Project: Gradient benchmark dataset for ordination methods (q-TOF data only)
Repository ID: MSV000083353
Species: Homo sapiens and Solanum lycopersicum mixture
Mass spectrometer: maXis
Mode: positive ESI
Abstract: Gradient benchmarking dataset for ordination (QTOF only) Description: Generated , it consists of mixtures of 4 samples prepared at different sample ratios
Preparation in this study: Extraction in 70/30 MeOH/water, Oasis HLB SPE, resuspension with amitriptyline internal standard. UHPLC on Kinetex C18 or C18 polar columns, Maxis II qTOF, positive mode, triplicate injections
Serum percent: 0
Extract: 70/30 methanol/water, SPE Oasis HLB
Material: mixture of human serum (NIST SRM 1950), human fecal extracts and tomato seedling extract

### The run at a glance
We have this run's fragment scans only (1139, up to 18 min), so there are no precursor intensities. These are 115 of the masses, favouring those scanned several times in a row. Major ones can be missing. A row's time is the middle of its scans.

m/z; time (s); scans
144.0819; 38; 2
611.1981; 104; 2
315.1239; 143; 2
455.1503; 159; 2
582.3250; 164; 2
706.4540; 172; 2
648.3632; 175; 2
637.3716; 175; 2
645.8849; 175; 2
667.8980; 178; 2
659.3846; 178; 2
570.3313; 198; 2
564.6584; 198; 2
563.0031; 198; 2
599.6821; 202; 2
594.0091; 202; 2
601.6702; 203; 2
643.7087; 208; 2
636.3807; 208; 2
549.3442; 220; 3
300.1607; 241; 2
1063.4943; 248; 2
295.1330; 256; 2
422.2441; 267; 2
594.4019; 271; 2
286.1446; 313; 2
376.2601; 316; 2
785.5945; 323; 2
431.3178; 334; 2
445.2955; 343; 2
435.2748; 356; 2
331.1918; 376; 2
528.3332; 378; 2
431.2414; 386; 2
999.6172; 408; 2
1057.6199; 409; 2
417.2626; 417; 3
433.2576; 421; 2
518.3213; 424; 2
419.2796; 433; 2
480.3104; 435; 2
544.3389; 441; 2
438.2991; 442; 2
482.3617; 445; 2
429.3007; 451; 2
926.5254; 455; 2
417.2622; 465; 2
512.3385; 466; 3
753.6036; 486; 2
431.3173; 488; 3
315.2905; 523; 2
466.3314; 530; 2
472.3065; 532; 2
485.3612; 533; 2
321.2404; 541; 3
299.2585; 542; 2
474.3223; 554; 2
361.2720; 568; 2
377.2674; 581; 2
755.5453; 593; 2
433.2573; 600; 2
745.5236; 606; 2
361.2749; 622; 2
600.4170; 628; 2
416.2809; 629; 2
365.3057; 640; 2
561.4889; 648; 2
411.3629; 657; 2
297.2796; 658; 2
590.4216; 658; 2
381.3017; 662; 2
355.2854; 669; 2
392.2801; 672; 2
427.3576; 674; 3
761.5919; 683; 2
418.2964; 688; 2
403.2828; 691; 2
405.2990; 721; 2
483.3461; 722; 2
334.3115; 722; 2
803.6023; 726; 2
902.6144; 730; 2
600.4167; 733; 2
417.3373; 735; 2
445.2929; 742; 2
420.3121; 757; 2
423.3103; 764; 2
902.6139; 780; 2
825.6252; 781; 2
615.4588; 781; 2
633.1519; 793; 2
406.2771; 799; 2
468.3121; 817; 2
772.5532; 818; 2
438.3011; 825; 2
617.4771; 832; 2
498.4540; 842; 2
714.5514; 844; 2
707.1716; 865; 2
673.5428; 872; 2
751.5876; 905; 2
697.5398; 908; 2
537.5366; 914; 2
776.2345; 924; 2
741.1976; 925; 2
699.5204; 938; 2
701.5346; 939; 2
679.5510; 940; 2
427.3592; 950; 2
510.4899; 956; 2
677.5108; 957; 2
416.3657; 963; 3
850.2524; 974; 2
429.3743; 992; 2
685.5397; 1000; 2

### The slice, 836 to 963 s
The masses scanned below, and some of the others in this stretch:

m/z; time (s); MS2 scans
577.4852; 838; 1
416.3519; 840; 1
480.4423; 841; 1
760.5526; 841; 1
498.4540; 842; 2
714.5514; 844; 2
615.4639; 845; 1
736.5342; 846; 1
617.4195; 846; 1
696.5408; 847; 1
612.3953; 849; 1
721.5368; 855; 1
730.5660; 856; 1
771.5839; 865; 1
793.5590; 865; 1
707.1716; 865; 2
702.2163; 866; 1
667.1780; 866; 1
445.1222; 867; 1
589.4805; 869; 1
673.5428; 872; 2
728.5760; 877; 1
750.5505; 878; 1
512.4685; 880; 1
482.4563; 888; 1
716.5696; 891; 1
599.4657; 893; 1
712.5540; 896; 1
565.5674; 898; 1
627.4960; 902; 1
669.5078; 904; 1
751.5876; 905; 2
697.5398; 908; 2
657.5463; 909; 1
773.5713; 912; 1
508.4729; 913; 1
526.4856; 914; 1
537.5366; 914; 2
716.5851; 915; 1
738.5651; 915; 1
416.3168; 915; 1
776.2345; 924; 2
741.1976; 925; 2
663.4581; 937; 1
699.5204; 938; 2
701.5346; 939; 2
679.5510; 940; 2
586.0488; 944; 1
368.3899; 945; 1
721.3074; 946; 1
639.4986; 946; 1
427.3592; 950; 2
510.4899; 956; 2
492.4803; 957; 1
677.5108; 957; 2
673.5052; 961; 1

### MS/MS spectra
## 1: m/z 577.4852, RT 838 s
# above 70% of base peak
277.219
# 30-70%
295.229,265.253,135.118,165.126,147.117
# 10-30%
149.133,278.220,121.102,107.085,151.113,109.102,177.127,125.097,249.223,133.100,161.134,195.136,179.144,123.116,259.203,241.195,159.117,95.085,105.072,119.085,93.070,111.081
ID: Best ion formula, uncertain: C36H65O5+.

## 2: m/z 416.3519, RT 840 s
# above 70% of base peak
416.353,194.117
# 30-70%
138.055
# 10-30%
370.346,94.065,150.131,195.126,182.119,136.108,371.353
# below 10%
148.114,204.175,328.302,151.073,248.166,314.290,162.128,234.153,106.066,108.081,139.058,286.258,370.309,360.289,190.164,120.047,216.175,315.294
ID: Ion C27H46NO2+, likely [M+H]+ of C27H45NO2; structure open.
Assigned peaks: 416.353 precursor; 370.346 C26H44N+; 360.289 C23H38NO2+; 328.302 C23H38N+; 248.166 C15H22NO2+; 216.175 C15H22N+; 204.175 C14H22N+; 195.126 C11H17NO2+•; 194.117 C11H16NO2+; 162.128 C11H16N+; 138.055 C7H8NO2+; 108.081 C7H10N+; 106.066 C7H8N+; 94.065 C6H8N+

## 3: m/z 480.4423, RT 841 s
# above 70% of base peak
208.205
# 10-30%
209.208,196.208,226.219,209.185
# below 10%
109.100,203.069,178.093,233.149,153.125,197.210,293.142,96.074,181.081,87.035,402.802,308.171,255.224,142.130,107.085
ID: The ion is C30H58NO3+. This scan alone may not settle the call.

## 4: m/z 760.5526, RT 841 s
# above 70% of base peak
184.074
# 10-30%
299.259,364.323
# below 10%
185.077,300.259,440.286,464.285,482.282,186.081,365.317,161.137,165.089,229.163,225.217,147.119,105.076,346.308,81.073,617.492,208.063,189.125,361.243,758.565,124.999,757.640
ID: Best ion formula, uncertain: C41H79NO9P+. This scan alone may not settle the call.
Assigned peaks: 364.323 C23H42NO2+; 299.259 C18H35O3+; 184.074 C5H15NO4P+

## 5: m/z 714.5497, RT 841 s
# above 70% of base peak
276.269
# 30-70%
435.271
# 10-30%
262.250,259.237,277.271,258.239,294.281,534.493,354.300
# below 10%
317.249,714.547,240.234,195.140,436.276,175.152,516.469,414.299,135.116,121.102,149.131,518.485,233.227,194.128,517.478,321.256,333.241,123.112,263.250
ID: Best ion formula, uncertain: C40H76NO9+. This scan alone may not settle the call.

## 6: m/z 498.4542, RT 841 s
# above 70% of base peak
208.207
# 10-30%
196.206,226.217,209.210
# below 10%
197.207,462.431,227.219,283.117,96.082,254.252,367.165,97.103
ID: The ion is C30H60NO4+. This scan alone may not settle the call.
Assigned peaks: 226.217 C14H28NO+; 208.207 C14H26N+; 196.206 C13H26N+

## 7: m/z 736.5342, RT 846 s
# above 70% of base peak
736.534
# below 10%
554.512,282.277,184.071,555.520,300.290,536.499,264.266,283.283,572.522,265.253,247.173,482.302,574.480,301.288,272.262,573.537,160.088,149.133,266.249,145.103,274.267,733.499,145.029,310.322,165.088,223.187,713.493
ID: Losses from the precursor: C6H10O5 to 574.480. Low-mass fragments fit 149.133 C11H17+.

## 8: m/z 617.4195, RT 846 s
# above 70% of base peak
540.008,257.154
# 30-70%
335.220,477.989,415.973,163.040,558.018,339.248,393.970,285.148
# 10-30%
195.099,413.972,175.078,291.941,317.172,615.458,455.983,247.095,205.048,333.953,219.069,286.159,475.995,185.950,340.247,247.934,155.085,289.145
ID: Low-mass fragments fit 155.085 C12H11+.

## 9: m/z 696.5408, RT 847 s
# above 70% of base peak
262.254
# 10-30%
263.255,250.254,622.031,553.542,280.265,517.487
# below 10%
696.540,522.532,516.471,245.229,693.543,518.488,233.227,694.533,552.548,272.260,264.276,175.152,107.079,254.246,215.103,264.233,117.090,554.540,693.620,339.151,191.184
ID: Ion C40H74NO8+, likely [M+H]+ of C40H73NO8; structure open. Class: Sphingolipids. This scan alone may not settle the call.
Assigned peaks: 517.487 C34H63NO2+•; 280.265 C18H34NO+; 262.254 C18H32N+; 250.254 C17H32N+; 233.227 C17H29+

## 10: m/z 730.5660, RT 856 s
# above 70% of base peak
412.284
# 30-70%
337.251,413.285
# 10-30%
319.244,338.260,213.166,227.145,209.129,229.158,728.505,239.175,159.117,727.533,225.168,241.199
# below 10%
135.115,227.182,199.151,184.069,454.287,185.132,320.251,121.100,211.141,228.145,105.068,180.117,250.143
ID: Best ion formula, uncertain: C44H76NO7+. This scan alone may not settle the call.

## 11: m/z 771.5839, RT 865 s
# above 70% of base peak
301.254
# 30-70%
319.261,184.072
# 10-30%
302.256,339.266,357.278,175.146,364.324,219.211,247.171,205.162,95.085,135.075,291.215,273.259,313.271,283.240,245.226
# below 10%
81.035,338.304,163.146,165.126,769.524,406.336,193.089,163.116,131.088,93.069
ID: Low-mass fragments fit 95.085 C7H11+, 93.069 C7H9+.

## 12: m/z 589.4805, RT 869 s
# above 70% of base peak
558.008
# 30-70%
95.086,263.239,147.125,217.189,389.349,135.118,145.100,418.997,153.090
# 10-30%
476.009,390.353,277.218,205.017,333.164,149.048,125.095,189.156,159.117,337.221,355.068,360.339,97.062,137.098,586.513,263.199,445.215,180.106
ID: Low-mass fragments fit 159.117 C12H15+, 95.086 C7H11+.

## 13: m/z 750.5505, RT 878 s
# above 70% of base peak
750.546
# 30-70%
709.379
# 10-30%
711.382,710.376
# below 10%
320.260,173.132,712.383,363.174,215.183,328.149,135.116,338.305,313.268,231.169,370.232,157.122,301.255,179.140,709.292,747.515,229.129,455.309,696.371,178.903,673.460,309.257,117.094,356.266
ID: The ion is C41H77NNaO9+. This ion alone may not settle the call.

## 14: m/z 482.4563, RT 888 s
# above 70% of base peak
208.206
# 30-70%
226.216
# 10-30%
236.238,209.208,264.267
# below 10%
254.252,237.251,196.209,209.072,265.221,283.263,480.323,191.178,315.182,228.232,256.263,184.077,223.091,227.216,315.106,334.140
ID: Best ion formula, uncertain: C30H60NO3+. This scan alone may not settle the call.
Assigned peaks: 283.263 C18H35O2+; 256.263 C16H34NO+; 236.238 C16H30N+; 228.232 C14H30NO+; 226.216 C14H28NO+; 208.206 C14H26N+

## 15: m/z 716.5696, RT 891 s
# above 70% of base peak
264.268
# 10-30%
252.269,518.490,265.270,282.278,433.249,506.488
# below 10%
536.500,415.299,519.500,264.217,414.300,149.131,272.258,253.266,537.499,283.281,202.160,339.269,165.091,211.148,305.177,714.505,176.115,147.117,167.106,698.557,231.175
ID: Ion C40H78NO9+, likely [M+H]+ of C40H77NO9; structure open. Class: Sphingolipids.
Assigned peaks: 272.258 C16H34NO2+; 264.268 C18H34N+; 264.217 C13H30NO4+; 252.269 C17H34N+

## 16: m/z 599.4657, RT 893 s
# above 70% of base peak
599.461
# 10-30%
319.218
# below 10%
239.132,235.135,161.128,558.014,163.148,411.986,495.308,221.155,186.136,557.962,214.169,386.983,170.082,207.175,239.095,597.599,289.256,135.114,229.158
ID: Low-mass fragments fit 170.082 C8H12NO3+, 163.148 C12H19+.

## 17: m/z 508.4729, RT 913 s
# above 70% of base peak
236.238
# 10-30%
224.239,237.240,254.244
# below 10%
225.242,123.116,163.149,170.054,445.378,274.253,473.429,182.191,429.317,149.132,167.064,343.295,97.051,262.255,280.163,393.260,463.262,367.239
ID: Best ion formula, uncertain: C32H62NO3+. This ion alone may not settle the call.
Assigned peaks: 274.253 C19H32N+; 236.238 C16H30N+; 182.191 C12H24N+; 163.149 C12H19+; 149.132 C11H17+; 123.116 C9H15+

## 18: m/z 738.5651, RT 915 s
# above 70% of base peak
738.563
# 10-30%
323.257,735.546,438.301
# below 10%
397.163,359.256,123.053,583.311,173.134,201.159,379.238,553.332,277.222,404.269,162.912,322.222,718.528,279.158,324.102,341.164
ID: Best ion formula, uncertain: C44H77NNaO6+. This ion alone may not settle the call.

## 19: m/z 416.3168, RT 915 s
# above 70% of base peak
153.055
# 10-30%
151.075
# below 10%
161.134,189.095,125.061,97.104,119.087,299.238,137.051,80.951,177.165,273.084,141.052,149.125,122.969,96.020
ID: Best ion formula, uncertain: C26H42NO3+.
Assigned peaks: 299.238 C21H31O+; 177.165 C13H21+; 153.055 C8H9O3+; 151.075 C9H11O2+; 125.061 C7H9O2+; 119.087 C9H11+

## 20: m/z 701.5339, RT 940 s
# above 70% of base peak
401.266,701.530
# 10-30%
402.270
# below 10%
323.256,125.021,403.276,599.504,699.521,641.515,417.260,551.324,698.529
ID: Not annotated.

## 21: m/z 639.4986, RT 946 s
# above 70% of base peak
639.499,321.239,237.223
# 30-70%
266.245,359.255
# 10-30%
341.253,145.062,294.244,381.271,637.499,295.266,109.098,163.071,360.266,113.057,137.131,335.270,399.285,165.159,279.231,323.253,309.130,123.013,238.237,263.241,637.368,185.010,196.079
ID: Unknown.

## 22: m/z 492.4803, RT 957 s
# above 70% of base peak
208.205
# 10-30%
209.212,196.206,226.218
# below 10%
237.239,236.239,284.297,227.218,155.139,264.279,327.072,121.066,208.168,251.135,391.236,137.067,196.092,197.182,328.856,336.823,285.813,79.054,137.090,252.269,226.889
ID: Best ion formula, uncertain: C32H62NO2+. This scan alone may not settle the call.
Assigned peaks: 236.239 C16H30N+; 226.218 C14H28NO+; 208.205 C14H26N+; 196.206 C13H26N+

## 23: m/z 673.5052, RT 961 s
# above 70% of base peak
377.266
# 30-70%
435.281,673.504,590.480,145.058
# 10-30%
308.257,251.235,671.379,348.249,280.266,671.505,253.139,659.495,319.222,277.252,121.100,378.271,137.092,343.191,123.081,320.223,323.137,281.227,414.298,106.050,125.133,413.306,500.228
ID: Low-mass fragments fit 125.133 C9H17+, 123.081 C8H11O+, 106.050 C3H8NO3+.

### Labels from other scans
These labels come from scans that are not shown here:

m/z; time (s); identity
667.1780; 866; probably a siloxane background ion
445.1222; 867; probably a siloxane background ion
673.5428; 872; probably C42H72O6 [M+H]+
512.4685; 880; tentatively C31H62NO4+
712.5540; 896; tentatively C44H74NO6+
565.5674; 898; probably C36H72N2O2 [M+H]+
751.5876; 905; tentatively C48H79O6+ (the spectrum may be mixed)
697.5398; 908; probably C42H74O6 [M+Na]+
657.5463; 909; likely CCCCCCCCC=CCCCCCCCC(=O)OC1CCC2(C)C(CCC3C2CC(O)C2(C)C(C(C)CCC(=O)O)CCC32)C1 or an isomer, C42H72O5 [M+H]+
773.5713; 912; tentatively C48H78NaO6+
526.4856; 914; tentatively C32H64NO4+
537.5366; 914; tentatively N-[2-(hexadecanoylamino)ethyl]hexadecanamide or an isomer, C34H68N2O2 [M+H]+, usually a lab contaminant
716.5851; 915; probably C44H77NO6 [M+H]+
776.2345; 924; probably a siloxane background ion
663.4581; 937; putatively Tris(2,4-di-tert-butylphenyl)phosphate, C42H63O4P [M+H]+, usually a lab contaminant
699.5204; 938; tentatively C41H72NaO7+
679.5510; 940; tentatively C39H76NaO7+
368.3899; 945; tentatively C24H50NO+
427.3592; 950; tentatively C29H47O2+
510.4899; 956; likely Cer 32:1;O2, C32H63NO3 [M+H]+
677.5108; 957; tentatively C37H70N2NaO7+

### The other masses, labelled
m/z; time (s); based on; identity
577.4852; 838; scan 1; tentatively C36H65O5+
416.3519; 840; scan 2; probably C27H45NO2 [M+H]+
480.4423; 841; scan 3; probably C30H58NO3+
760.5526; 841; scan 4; tentatively C41H79NO9P+
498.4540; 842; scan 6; probably C30H60NO4+
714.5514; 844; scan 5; tentatively C40H76NO9+
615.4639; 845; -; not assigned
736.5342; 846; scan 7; not assigned
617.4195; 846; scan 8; not assigned
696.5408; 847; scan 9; probably C40H73NO8 [M+H]+
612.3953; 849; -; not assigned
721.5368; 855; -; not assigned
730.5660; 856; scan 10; tentatively C44H76NO7+
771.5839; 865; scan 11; not assigned
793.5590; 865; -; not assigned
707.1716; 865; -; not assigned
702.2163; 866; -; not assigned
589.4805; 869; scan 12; not assigned
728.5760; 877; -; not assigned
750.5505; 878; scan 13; probably C41H77NNaO9+
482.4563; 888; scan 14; tentatively C30H60NO3+
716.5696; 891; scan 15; probably C40H77NO9 [M+H]+
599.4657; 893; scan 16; not assigned
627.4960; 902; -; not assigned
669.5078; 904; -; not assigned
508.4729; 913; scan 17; tentatively C32H62NO3+
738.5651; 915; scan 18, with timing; probably [M+Na]+ of the molecule that gives 716.5851 (C44H77NO6)
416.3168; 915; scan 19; tentatively C26H42NO3+
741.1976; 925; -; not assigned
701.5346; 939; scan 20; not assigned
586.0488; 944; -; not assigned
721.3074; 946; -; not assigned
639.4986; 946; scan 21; not assigned
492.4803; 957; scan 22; tentatively C32H62NO2+
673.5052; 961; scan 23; not assigned

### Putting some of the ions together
- At 915 s, 2 masses probably come from one molecule, C44H77NO6: 716.5851 [M+H]+ and 738.5651 [M+Na]+.